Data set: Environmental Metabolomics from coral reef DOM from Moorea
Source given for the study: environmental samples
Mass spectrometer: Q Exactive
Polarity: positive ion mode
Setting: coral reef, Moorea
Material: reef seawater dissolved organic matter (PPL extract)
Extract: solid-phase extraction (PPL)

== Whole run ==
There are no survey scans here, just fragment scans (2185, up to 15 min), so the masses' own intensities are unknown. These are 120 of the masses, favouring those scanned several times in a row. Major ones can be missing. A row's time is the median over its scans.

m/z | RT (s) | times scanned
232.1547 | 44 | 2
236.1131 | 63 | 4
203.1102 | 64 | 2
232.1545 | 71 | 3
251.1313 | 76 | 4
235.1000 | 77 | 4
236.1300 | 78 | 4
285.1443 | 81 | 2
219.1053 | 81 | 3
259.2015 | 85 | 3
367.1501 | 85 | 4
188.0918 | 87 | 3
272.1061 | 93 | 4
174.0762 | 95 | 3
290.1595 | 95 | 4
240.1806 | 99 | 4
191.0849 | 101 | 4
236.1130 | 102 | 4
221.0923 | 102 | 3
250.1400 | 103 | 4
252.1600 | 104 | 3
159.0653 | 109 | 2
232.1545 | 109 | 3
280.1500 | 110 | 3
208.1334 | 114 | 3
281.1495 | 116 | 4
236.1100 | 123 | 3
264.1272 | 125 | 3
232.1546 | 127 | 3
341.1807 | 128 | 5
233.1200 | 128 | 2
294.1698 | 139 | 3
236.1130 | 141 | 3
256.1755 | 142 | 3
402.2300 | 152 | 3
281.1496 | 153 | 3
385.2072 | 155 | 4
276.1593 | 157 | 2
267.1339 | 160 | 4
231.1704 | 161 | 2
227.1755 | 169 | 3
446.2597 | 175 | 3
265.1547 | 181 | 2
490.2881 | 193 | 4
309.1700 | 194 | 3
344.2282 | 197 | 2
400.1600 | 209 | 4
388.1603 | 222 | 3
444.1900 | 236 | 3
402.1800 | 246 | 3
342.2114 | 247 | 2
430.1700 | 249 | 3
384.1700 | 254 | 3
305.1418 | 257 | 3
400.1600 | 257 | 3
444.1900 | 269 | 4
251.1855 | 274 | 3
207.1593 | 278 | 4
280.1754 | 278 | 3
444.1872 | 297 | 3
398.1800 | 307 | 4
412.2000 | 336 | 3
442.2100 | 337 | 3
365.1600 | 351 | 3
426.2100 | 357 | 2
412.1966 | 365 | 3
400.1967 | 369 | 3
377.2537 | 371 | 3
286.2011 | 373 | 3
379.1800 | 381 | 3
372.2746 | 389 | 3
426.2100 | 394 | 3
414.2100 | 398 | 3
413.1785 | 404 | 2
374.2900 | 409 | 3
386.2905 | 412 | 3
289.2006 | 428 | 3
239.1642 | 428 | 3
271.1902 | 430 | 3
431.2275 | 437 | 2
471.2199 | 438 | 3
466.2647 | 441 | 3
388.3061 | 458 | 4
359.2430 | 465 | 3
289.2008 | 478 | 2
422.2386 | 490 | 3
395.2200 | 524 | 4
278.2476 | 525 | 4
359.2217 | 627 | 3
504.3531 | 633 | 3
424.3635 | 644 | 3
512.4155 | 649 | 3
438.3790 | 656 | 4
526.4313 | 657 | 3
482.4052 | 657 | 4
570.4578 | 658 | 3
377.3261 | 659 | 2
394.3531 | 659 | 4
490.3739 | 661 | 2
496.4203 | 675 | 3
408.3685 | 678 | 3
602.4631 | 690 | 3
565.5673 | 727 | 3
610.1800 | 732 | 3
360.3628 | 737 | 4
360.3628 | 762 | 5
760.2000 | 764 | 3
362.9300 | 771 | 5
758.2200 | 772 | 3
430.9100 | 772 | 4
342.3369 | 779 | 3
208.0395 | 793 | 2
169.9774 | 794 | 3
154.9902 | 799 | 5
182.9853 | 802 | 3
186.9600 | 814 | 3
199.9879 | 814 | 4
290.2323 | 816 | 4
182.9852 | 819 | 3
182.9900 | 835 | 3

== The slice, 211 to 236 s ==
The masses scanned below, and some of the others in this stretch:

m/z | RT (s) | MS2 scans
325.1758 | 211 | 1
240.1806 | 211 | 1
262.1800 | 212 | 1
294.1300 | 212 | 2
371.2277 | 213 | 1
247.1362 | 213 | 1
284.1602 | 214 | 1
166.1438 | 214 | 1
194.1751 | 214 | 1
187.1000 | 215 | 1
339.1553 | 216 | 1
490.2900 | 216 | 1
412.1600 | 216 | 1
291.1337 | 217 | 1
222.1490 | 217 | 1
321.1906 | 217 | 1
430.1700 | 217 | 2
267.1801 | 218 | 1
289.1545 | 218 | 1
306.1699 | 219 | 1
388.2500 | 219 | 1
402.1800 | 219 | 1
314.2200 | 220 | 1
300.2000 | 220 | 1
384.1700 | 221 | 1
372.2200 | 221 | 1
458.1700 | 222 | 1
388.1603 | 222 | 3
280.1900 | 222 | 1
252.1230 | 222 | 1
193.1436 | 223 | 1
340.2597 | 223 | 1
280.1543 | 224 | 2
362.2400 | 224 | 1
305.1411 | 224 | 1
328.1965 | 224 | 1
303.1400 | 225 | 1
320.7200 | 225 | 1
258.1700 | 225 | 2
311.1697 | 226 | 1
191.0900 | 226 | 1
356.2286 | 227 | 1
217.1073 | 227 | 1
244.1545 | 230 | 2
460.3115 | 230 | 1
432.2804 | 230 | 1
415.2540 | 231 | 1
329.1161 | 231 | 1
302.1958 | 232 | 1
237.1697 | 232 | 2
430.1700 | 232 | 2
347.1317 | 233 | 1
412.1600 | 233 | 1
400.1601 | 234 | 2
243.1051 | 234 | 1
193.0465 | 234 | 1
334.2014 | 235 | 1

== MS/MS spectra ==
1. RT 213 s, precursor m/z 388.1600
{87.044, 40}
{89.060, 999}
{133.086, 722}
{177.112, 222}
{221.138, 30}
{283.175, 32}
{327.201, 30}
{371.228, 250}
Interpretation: Likely formula C17H22O9 ([M+NH4]+, ion C17H26NO9+). Confidence 0.87.
Fragment ions:
  m/z 177.112 C8H17O4+
  m/z 133.086 C6H13O3+
  m/z 89.060 C4H9O2+

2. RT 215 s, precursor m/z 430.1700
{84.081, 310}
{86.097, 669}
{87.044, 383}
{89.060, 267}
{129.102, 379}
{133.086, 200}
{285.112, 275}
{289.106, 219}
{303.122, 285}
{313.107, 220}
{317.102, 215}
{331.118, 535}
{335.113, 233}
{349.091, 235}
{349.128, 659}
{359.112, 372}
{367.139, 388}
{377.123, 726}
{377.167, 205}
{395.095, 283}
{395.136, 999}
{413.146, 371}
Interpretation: The ion is C19H28NO10+. Confidence 1.00.
Fragment ions:
  m/z 377.167 C16H27NO9+•
  m/z 377.123 C19H21O8+
  m/z 367.139 C18H23O8+
  m/z 359.112 C19H19O7+
  m/z 349.128 C18H21O7+
  m/z 349.091 C17H17O8+
  m/z 335.113 C17H19O7+
  m/z 331.118 C18H19O6+
  m/z 317.102 C17H17O6+
  m/z 313.107 C18H17O5+
  m/z 303.122 C17H19O5+
  m/z 289.106 C16H17O5+
  m/z 285.112 C17H17O4+
  m/z 133.086 C6H13O3+
  m/z 89.060 C4H9O2+
  m/z 87.044 C4H7O2+

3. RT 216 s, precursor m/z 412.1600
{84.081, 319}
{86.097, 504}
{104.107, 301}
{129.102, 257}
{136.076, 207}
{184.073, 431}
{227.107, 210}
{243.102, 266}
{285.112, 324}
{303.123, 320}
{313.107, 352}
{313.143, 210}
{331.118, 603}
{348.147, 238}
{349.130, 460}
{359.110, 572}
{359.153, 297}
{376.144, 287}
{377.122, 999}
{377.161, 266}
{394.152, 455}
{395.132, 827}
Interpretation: Precursor loses H2O + NH3 to 377.122. Low-mass fragments fit 136.076 C8H10NO+, 129.102 C6H13N2O+, 104.107 C5H14NO+, 86.097 C5H12N+, 84.081 C5H10N+. Commonly read as 136.076 (tyrosine immonium), 104.107 (choline), 84.081 (lysine or pipecolate immonium), though other structures fit. Tentative formulas, best first: C18H23N5NaO5+ 0.19.

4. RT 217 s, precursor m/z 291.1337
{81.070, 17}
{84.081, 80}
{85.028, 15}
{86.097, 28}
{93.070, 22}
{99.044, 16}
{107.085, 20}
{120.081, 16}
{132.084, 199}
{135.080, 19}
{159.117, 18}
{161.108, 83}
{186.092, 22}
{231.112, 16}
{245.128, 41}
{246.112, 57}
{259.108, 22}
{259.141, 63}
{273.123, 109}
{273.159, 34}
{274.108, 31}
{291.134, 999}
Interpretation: Tentative composition C15H19N2O4+. This scan alone may not settle the call. Confidence 0.75.
Fragment ions:
  m/z 291.134 C15H19N2O4+ (precursor)
  m/z 274.108 C15H16NO4+
  m/z 273.123 C15H17N2O3+
  m/z 259.108 C14H15N2O3+
  m/z 246.112 C14H16NO3+
  m/z 245.128 C14H17N2O2+
  m/z 231.112 C13H15N2O2+
  m/z 186.092 C12H12NO+
  m/z 161.108 C10H13N2+
  m/z 159.117 C12H15+
  m/z 135.080 C9H11O+
  m/z 120.081 C8H10N+
  m/z 107.085 C8H11+
  m/z 99.044 C5H7O2+
  m/z 93.070 C7H9+
  m/z 86.097 C5H12N+
  m/z 85.028 C4H5O2+
  m/z 84.081 C5H10N+
  m/z 81.070 C6H9+

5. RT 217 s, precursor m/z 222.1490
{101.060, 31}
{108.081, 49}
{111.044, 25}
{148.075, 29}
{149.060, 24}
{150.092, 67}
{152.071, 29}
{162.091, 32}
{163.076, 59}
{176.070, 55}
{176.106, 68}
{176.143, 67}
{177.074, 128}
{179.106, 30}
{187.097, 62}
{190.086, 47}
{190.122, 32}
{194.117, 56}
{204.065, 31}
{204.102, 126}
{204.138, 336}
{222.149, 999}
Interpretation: The ion is C13H20NO2+. Confidence 0.99.
Fragment ions:
  m/z 222.149 C13H20NO2+ (precursor)
  m/z 204.138 C13H18NO+
  m/z 194.117 C11H16NO2+
  m/z 190.122 C12H16NO+
  m/z 176.143 C12H18N+
  m/z 176.106 C11H14NO+
  m/z 163.076 C10H11O2+
  m/z 162.091 C10H12NO+
  m/z 152.071 C8H10NO2+
  m/z 150.092 C9H12NO+
  m/z 149.060 C9H9O2+
  m/z 148.075 C9H10NO+
  m/z 111.044 C6H7O2+
  m/z 108.081 C7H10N+
  m/z 101.060 C5H9O2+

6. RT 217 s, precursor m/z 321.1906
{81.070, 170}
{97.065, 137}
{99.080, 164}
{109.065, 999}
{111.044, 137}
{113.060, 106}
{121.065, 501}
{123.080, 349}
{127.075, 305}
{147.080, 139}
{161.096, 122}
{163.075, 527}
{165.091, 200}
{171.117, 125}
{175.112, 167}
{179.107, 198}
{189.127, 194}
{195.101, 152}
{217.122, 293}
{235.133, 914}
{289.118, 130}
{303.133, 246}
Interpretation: Tentative formulas, best first: C15H29O7+ 0.66. If right, neutral C15H28O7, [M+H]+. If C15H29O7+: assigned product ions: 235.133 C14H19O3+, 217.122 C14H17O2+, 189.127 C13H17O+, 175.112 C12H15O+, 171.117 C13H15+, 165.091 C10H13O2+, 163.075 C10H11O2+, 161.096 C11H13O+, 147.080 C10H11O+, 127.075 C7H11O2+, 123.080 C8H11O+, 121.065 C8H9O+, 113.060 C6H9O2+, 111.044 C6H7O2+, 109.065 C7H9O+, 99.080 C6H11O+, 97.065 C6H9O+, 81.070 C6H9+.

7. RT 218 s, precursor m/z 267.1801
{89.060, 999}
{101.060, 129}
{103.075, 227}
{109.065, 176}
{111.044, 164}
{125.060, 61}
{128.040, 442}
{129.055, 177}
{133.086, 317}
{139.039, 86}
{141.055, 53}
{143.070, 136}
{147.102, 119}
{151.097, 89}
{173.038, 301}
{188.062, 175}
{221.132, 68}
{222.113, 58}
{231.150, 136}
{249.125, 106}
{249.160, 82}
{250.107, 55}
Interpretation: Low-mass fragments fit 151.097 C6H15O4+, 147.102 C7H15O3+, 133.086 C6H13O3+, 103.075 C5H11O2+, 89.060 C4H9O2+. Commonly read as 133.086 (polyethylene glycol unit), 89.060 (polyethylene glycol unit), though other structures fit.

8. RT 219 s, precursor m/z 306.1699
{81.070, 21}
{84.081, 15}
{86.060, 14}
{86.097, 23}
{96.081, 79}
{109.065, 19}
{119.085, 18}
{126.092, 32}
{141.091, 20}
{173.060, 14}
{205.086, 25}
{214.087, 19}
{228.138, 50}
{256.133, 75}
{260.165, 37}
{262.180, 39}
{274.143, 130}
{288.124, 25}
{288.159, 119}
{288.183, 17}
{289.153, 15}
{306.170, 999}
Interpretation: Likely formula C17H23NO4 ([M+H]+, ion C17H24NO4+). Confidence 0.86.
Fragment ions:
  m/z 306.170 C17H24NO4+ (precursor)
  m/z 288.159 C17H22NO3+
  m/z 274.143 C16H20NO3+
  m/z 262.180 C16H24NO2+
  m/z 260.165 C16H22NO2+
  m/z 256.133 C16H18NO2+
  m/z 228.138 C15H18NO+
  m/z 205.086 C12H13O3+
  m/z 173.060 C11H9O2+
  m/z 141.091 C8H13O2+
  m/z 126.092 C7H12NO+
  m/z 119.085 C9H11+
  m/z 109.065 C7H9O+
  m/z 96.081 C6H10N+
  m/z 86.097 C5H12N+
  m/z 86.060 C4H8NO+
  m/z 84.081 C5H10N+
  m/z 81.070 C6H9+

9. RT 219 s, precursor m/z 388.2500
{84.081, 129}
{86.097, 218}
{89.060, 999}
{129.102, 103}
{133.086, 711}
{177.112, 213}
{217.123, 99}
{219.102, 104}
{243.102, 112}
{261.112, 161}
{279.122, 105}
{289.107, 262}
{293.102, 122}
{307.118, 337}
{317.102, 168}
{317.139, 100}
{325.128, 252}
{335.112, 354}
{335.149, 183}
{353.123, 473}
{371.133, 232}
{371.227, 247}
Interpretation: Low-mass fragments fit 133.086 C6H13O3+, 129.102 C6H13N2O+, 89.060 C4H9O2+, 86.097 C5H12N+, 84.081 C5H10N+. Commonly read as 133.086 (polyethylene glycol unit), 89.060 (polyethylene glycol unit), 86.097 (leucine or isoleucine immonium), though other structures fit.

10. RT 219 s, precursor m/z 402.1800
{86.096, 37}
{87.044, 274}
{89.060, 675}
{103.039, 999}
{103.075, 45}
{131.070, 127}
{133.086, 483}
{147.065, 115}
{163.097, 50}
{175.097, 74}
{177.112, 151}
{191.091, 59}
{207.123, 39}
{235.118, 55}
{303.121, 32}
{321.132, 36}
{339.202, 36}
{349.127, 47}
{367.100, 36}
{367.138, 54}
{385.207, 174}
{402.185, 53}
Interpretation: Likely calcium adduct ion: CaC17H32NO7+. This scan alone may not settle the call. Confidence 0.84.

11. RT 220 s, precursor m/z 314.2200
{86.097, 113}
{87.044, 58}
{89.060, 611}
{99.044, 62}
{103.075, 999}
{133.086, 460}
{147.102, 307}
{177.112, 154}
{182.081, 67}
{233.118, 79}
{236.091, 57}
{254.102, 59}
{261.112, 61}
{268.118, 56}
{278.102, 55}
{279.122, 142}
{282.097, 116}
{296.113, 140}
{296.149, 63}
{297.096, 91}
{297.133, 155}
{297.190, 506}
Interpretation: Low-mass fragments fit 103.075 C5H11O2+, 99.044 C5H7O2+, 89.060 C4H9O2+, 87.044 C4H7O2+, 86.097 C5H12N+. Commonly read as 89.060 (polyethylene glycol unit), though other structures fit.

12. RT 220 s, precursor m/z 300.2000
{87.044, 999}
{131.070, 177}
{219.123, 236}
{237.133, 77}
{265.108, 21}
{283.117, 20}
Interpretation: [M+NH4]+ of C12H26O7; best candidate, uncertain: Hexaethylene glycol, OCCOCCOCCOCCOCCOCCO. Confidence 0.61.
Fragment ions:
  m/z 237.133 C10H21O6+
  m/z 219.123 C10H19O5+
  m/z 131.070 C6H11O3+
  m/z 87.044 C4H7O2+
Ranked candidates for C12H26O7 [M+NH4]+:
  Hexaethylene glycol, OCCOCCOCCOCCOCCOCCO, p=0.61
  something else, p=0.39

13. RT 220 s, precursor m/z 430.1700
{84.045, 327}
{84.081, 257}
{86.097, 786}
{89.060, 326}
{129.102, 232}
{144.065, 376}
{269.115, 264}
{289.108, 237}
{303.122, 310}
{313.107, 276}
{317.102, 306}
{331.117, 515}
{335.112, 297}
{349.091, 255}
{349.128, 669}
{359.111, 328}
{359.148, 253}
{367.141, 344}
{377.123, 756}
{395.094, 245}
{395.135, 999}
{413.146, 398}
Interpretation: Tentative composition C19H28NO10+. This scan alone may not settle the call. Confidence 0.86.
Fragment ions:
  m/z 413.146 C19H25O10+
  m/z 395.135 C19H23O9+
  m/z 377.123 C19H21O8+
  m/z 359.111 C19H19O7+
  m/z 349.128 C18H21O7+
  m/z 349.091 C17H17O8+
  m/z 335.112 C17H19O7+
  m/z 331.117 C18H19O6+
  m/z 317.102 C17H17O6+
  m/z 313.107 C18H17O5+
  m/z 303.122 C17H19O5+
  m/z 289.108 C16H17O5+
  m/z 89.060 C4H9O2+

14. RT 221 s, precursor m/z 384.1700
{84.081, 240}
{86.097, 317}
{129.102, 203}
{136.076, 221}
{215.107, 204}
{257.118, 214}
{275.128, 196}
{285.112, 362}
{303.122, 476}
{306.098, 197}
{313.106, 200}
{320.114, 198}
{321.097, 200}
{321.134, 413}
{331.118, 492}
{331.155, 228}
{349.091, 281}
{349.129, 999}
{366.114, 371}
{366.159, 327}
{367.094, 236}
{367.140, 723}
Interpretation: Precursor loses H2O to 366.159. Low-mass fragments fit 136.076 C8H10NO+, 129.102 C6H13N2O+, 86.097 C5H12N+, 84.081 C5H10N+. Commonly read as 136.076 (tyrosine immonium), 86.097 (leucine or isoleucine immonium), 84.081 (lysine or pipecolate immonium), though other structures fit.

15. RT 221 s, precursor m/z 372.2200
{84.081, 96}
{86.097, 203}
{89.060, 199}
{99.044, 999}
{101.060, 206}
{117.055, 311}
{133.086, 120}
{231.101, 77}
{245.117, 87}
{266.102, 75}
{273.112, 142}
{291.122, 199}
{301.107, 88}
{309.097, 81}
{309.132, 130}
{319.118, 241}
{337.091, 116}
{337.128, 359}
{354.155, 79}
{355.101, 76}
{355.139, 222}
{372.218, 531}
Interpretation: Tentative composition C22H30NO4+. Confidence 0.60.
Fragment ions:
  m/z 372.218 C22H30NO4+ (precursor)
  m/z 273.112 C16H17O4+
  m/z 245.117 C15H17O3+
  m/z 117.055 C5H9O3+
  m/z 101.060 C5H9O2+
  m/z 99.044 C5H7O2+
  m/z 86.097 C5H12N+
  m/z 84.081 C5H10N+

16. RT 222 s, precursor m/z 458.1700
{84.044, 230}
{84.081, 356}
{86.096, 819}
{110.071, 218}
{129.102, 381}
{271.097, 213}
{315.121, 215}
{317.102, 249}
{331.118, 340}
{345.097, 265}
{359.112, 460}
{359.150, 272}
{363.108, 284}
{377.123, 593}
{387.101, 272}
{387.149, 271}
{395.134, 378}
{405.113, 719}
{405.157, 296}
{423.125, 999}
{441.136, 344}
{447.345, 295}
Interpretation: Low-mass fragments fit 129.102 C6H13N2O+, 110.071 C5H8N3+, 86.096 C5H12N+, 84.081 C5H10N+, 84.044 C4H6NO+. Commonly read as 110.071 (histidine immonium), 86.096 (leucine or isoleucine immonium), 84.081 (lysine or pipecolate immonium), though other structures fit.

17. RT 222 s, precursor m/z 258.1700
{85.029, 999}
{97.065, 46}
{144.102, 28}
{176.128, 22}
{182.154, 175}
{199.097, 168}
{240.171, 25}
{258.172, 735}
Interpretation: Lipid: CAR 6:1 (C13H23NO4, [M+H]+).
Fragment ions:
  m/z 258.172 C13H24NO4+ (precursor)
  m/z 199.097 C10H15O4+
  m/z 182.154 C11H20NO+
  m/z 97.065 C6H9O+
  m/z 85.029 C4H5O2+

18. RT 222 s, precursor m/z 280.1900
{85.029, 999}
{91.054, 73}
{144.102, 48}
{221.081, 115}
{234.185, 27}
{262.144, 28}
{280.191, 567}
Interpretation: Tentative composition C16H26NO3+. Confidence 0.55.
Fragment ions:
  m/z 280.191 C16H26NO3+ (precursor)
  m/z 144.102 C7H14NO2+
  m/z 91.054 C7H7+
  m/z 85.029 C4H5O2+

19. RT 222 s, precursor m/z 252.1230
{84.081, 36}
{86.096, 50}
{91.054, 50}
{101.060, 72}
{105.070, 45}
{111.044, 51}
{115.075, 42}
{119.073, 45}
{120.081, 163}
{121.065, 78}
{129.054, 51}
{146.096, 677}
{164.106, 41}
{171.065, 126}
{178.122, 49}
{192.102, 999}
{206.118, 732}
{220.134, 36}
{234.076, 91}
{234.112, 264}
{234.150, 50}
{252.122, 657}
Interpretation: Likely formula C13H17NO4 ([M+H]+, ion C13H18NO4+). Confidence 0.97. Class: Carboxylic acids and derivatives.
Fragment ions:
  m/z 252.122 C13H18NO4+ (precursor)
  m/z 234.112 C13H16NO3+
  m/z 206.118 C12H16NO2+
  m/z 192.102 C11H14NO2+
  m/z 178.122 C11H16NO+
  m/z 171.065 C8H11O4+
  m/z 164.106 C10H14NO+
  m/z 146.096 C10H12N+
  m/z 129.054 C6H9O3+
  m/z 121.065 C8H9O+
  m/z 120.081 C8H10N+
  m/z 115.075 C6H11O2+
  m/z 111.044 C6H7O2+
  m/z 105.070 C8H9+
  m/z 101.060 C5H9O2+
  m/z 91.054 C7H7+
  m/z 86.096 C5H12N+

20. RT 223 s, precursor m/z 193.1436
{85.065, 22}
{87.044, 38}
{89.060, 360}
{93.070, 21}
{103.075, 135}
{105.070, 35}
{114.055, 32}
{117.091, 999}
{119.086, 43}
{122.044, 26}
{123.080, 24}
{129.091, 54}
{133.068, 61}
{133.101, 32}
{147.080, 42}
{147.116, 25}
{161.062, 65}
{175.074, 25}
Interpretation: Likely formula C9H20O4 ([M+H]+, ion C9H21O4+). Confidence 0.84.
Fragment ions:
  m/z 129.091 C7H13O2+
  m/z 117.091 C6H13O2+
  m/z 103.075 C5H11O2+
  m/z 89.060 C4H9O2+

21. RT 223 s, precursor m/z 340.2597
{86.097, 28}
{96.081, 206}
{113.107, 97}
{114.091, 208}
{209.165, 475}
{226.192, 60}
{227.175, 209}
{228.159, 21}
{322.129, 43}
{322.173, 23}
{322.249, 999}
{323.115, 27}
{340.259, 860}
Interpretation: [M+H]+ of C18H33N3O3; best candidate, uncertain: O=C1CCCCCNC(=O)CCCCCNC(=O)CCCCCN1. Confidence 0.69. Class: Lactams.
Fragment ions:
  m/z 340.259 C18H34N3O3+ (precursor)
  m/z 322.249 C18H32N3O2+
  m/z 227.175 C12H23N2O2+
  m/z 226.192 C12H24N3O+
  m/z 209.165 C12H21N2O+
  m/z 114.091 C6H12NO+
  m/z 113.107 C6H13N2+
  m/z 96.081 C6H10N+
Ranked candidates:
  O=C1CCCCCNC(=O)CCCCCNC(=O)CCCCCN1 as [M+H]+, p=0.69
  6-[6-(6-aminohexanoylamino)hexanoylamino]hexanoic acid, NCCCCCC(=O)NCCCCCC(=O)NCCCCCC(=O)O as [M+H-H2O]+, p=0.03
  something else, p=0.28

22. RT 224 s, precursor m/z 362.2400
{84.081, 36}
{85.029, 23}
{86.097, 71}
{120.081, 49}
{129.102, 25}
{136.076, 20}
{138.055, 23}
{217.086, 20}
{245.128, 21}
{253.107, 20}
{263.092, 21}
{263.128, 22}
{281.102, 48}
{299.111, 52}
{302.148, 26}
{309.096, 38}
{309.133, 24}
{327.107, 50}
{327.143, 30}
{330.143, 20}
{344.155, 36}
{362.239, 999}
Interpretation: Low-mass fragments fit 138.055 C7H8NO2+, 136.076 C8H10NO+, 129.102 C6H13N2O+, 120.081 C8H10N+, 86.097 C5H12N+, 85.029 C4H5O2+, 84.081 C5H10N+. Commonly read as 136.076 (tyrosine immonium), 120.081 (phenylalanine immonium), 86.097 (leucine or isoleucine immonium), though other structures fit.

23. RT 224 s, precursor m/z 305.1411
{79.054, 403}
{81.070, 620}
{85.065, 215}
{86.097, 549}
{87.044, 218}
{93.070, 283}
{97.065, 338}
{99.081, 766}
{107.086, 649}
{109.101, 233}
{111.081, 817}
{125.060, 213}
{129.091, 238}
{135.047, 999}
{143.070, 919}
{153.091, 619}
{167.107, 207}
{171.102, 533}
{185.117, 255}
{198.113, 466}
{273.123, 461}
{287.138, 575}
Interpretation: Low-mass fragments fit 171.102 C9H15O3+, 143.070 C7H11O3+, 129.091 C7H13O2+, 125.060 C7H9O2+, 111.081 C7H11O+, 109.101 C8H13+, 107.086 C8H11+, 99.081 C6H11O+, 97.065 C6H9O+, 93.070 C7H9+, 87.044 C4H7O2+, 86.097 C5H12N+, 85.065 C5H9O+, 81.070 C6H9+, 79.054 C6H7+. Commonly read as 86.097 (leucine or isoleucine immonium), though other structures fit.

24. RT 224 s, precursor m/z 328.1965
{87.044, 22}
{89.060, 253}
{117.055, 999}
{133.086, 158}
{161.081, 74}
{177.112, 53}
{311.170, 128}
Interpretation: Likely COC(=O)COCCOCCOCCOCCOCCO (C13H26O8, [M+NH4]+). Confidence 0.73.
Fragment ions:
  m/z 311.170 C13H27O8+
  m/z 177.112 C8H17O4+ (*CCOCCOCCOCCO)
  m/z 161.081 C7H13O4+
  m/z 133.086 C6H13O3+ (*CCOCCOCCO)
  m/z 117.055 C5H9O3+
  m/z 89.060 C4H9O2+ (*CCOCCO)
Ranked candidates for C13H26O8 [M+NH4]+:
  COC(=O)COCCOCCOCCOCCOCCO, p=0.73
  something else, p=0.27

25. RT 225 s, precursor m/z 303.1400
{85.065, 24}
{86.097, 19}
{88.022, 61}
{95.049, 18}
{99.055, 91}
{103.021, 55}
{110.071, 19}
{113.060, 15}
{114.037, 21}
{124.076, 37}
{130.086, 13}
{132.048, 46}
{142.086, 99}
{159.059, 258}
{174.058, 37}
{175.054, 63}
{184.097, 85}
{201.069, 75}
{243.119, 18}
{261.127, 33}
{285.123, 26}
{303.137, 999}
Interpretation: Likely formula C13H22N2O4S ([M+H]+, ion C13H23N2O4S+). Confidence 0.76.
Fragment ions:
  m/z 303.137 C13H23N2O4S+ (precursor)
  m/z 261.127 C11H21N2O3S+
  m/z 201.069 C8H13N2O2S+
  m/z 184.097 C9H14NO3+
  m/z 175.054 C6H11N2O2S+
  m/z 174.058 C7H12NO2S+
  m/z 159.059 C6H11N2OS+
  m/z 142.086 C7H12NO2+
  m/z 132.048 C5H10NOS+
  m/z 130.086 C6H12NO2+
  m/z 124.076 C7H10NO+
  m/z 114.037 C5H8NS+
  m/z 113.060 C6H9O2+
  m/z 103.021 C4H7OS+
  m/z 99.055 C4H7N2O+
  m/z 95.049 C6H7O+
  m/z 88.022 C3H6NS+
  m/z 86.097 C5H12N+
  m/z 85.065 C5H9O+

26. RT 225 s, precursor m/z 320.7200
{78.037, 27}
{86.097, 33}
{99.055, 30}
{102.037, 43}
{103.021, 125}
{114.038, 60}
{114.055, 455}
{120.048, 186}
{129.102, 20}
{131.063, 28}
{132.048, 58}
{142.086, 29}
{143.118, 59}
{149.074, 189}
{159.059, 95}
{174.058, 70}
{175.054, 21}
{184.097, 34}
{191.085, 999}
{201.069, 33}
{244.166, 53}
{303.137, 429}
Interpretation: Low-mass fragments fit 114.055 C5H8NO2+.

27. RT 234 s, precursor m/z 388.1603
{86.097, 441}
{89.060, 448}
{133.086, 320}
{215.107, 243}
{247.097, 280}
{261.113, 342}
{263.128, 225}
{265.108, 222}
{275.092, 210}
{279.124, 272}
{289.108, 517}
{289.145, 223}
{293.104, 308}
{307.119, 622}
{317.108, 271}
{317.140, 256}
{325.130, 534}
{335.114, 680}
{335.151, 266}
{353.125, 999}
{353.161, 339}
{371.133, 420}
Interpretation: The ion is C17H26NO9+. Confidence 1.00. Class: Prenol lipids.
Fragment ions:
  m/z 371.133 C17H23O9+
  m/z 325.130 C16H21O7+
  m/z 307.119 C16H19O6+
  m/z 279.124 C15H19O5+
  m/z 275.092 C15H15O5+
  m/z 263.128 C15H19O4+
  m/z 261.113 C15H17O4+
  m/z 247.097 C14H15O4+
  m/z 215.107 C14H15O2+
  m/z 133.086 C6H13O3+
  m/z 89.060 C4H9O2+

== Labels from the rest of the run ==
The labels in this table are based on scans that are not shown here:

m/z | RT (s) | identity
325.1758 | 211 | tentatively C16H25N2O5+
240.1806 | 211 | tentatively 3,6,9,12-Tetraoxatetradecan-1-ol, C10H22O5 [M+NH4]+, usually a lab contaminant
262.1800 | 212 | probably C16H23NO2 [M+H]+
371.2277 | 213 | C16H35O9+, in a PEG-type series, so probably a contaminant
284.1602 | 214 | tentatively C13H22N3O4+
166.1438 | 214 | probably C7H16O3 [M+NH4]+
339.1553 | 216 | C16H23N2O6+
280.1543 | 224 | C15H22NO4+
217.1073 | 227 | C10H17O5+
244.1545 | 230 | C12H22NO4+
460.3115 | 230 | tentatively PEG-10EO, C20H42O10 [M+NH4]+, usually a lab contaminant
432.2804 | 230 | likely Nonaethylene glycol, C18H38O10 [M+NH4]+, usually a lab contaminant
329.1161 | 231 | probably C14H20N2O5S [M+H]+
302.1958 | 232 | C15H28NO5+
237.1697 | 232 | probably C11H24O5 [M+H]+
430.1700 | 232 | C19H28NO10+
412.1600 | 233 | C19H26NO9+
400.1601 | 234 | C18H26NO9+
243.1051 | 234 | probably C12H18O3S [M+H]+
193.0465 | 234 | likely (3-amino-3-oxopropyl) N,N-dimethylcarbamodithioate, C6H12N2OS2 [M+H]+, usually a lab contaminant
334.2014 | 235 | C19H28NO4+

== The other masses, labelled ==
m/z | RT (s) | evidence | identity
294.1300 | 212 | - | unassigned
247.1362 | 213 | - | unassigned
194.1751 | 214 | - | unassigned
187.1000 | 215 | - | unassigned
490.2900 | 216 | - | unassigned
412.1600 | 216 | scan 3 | unassigned
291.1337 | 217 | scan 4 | tentatively C15H19N2O4+
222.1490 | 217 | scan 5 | C13H20NO2+
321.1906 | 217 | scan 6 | unassigned
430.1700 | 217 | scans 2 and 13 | C19H28NO10+
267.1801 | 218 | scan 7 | unassigned
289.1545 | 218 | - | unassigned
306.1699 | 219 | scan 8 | probably C17H23NO4 [M+H]+
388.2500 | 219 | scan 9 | unassigned
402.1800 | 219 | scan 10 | probably a calcium adduct ion
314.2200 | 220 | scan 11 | unassigned
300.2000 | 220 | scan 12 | tentatively Hexaethylene glycol, C12H26O7 [M+NH4]+, usually a lab contaminant
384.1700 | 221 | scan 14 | unassigned
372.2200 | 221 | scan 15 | tentatively C22H30NO4+
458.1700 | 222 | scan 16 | unassigned
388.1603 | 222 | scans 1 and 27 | probably C17H22O9 [M+NH4]+
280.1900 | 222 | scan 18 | tentatively C16H26NO3+
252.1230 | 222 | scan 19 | probably C13H17NO4 [M+H]+
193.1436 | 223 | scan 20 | probably C9H20O4 [M+H]+
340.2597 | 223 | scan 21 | tentatively O=C1CCCCCNC(=O)CCCCCNC(=O)CCCCCN1, C18H33N3O3 [M+H]+, usually a lab contaminant
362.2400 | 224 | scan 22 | unassigned
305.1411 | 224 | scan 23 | unassigned
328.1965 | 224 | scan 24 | likely COC(=O)COCCOCCOCCOCCOCCO, C13H26O8 [M+NH4]+, usually a lab contaminant
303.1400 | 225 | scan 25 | probably C13H22N2O4S [M+H]+
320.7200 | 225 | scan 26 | unassigned
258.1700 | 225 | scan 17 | CAR 6:1, C13H23NO4 [M+H]+
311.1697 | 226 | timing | probably [M+H]+ of the molecule that gives 328.1965 (likely COC(=O)COCCOCCOCCOCCOCCO), usually a lab contaminant
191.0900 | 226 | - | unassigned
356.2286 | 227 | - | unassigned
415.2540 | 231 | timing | probably [M+H]+ of the molecule that gives 432.2804 (likely Nonaethylene glycol), usually a lab contaminant
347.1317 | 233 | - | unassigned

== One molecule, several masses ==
- At 224 s, 2 masses probably come from one molecule, likely COC(=O)COCCOCCOCCOCCOCCO (C13H26O8), usually a lab contaminant: 328.1965 [M+NH4]+ and 311.1697 [M+H]+.
- At 230 s, 2 masses probably come from one molecule, likely Nonaethylene glycol (C18H38O10), usually a lab contaminant: 432.2804 [M+NH4]+ and 415.2540 [M+H]+.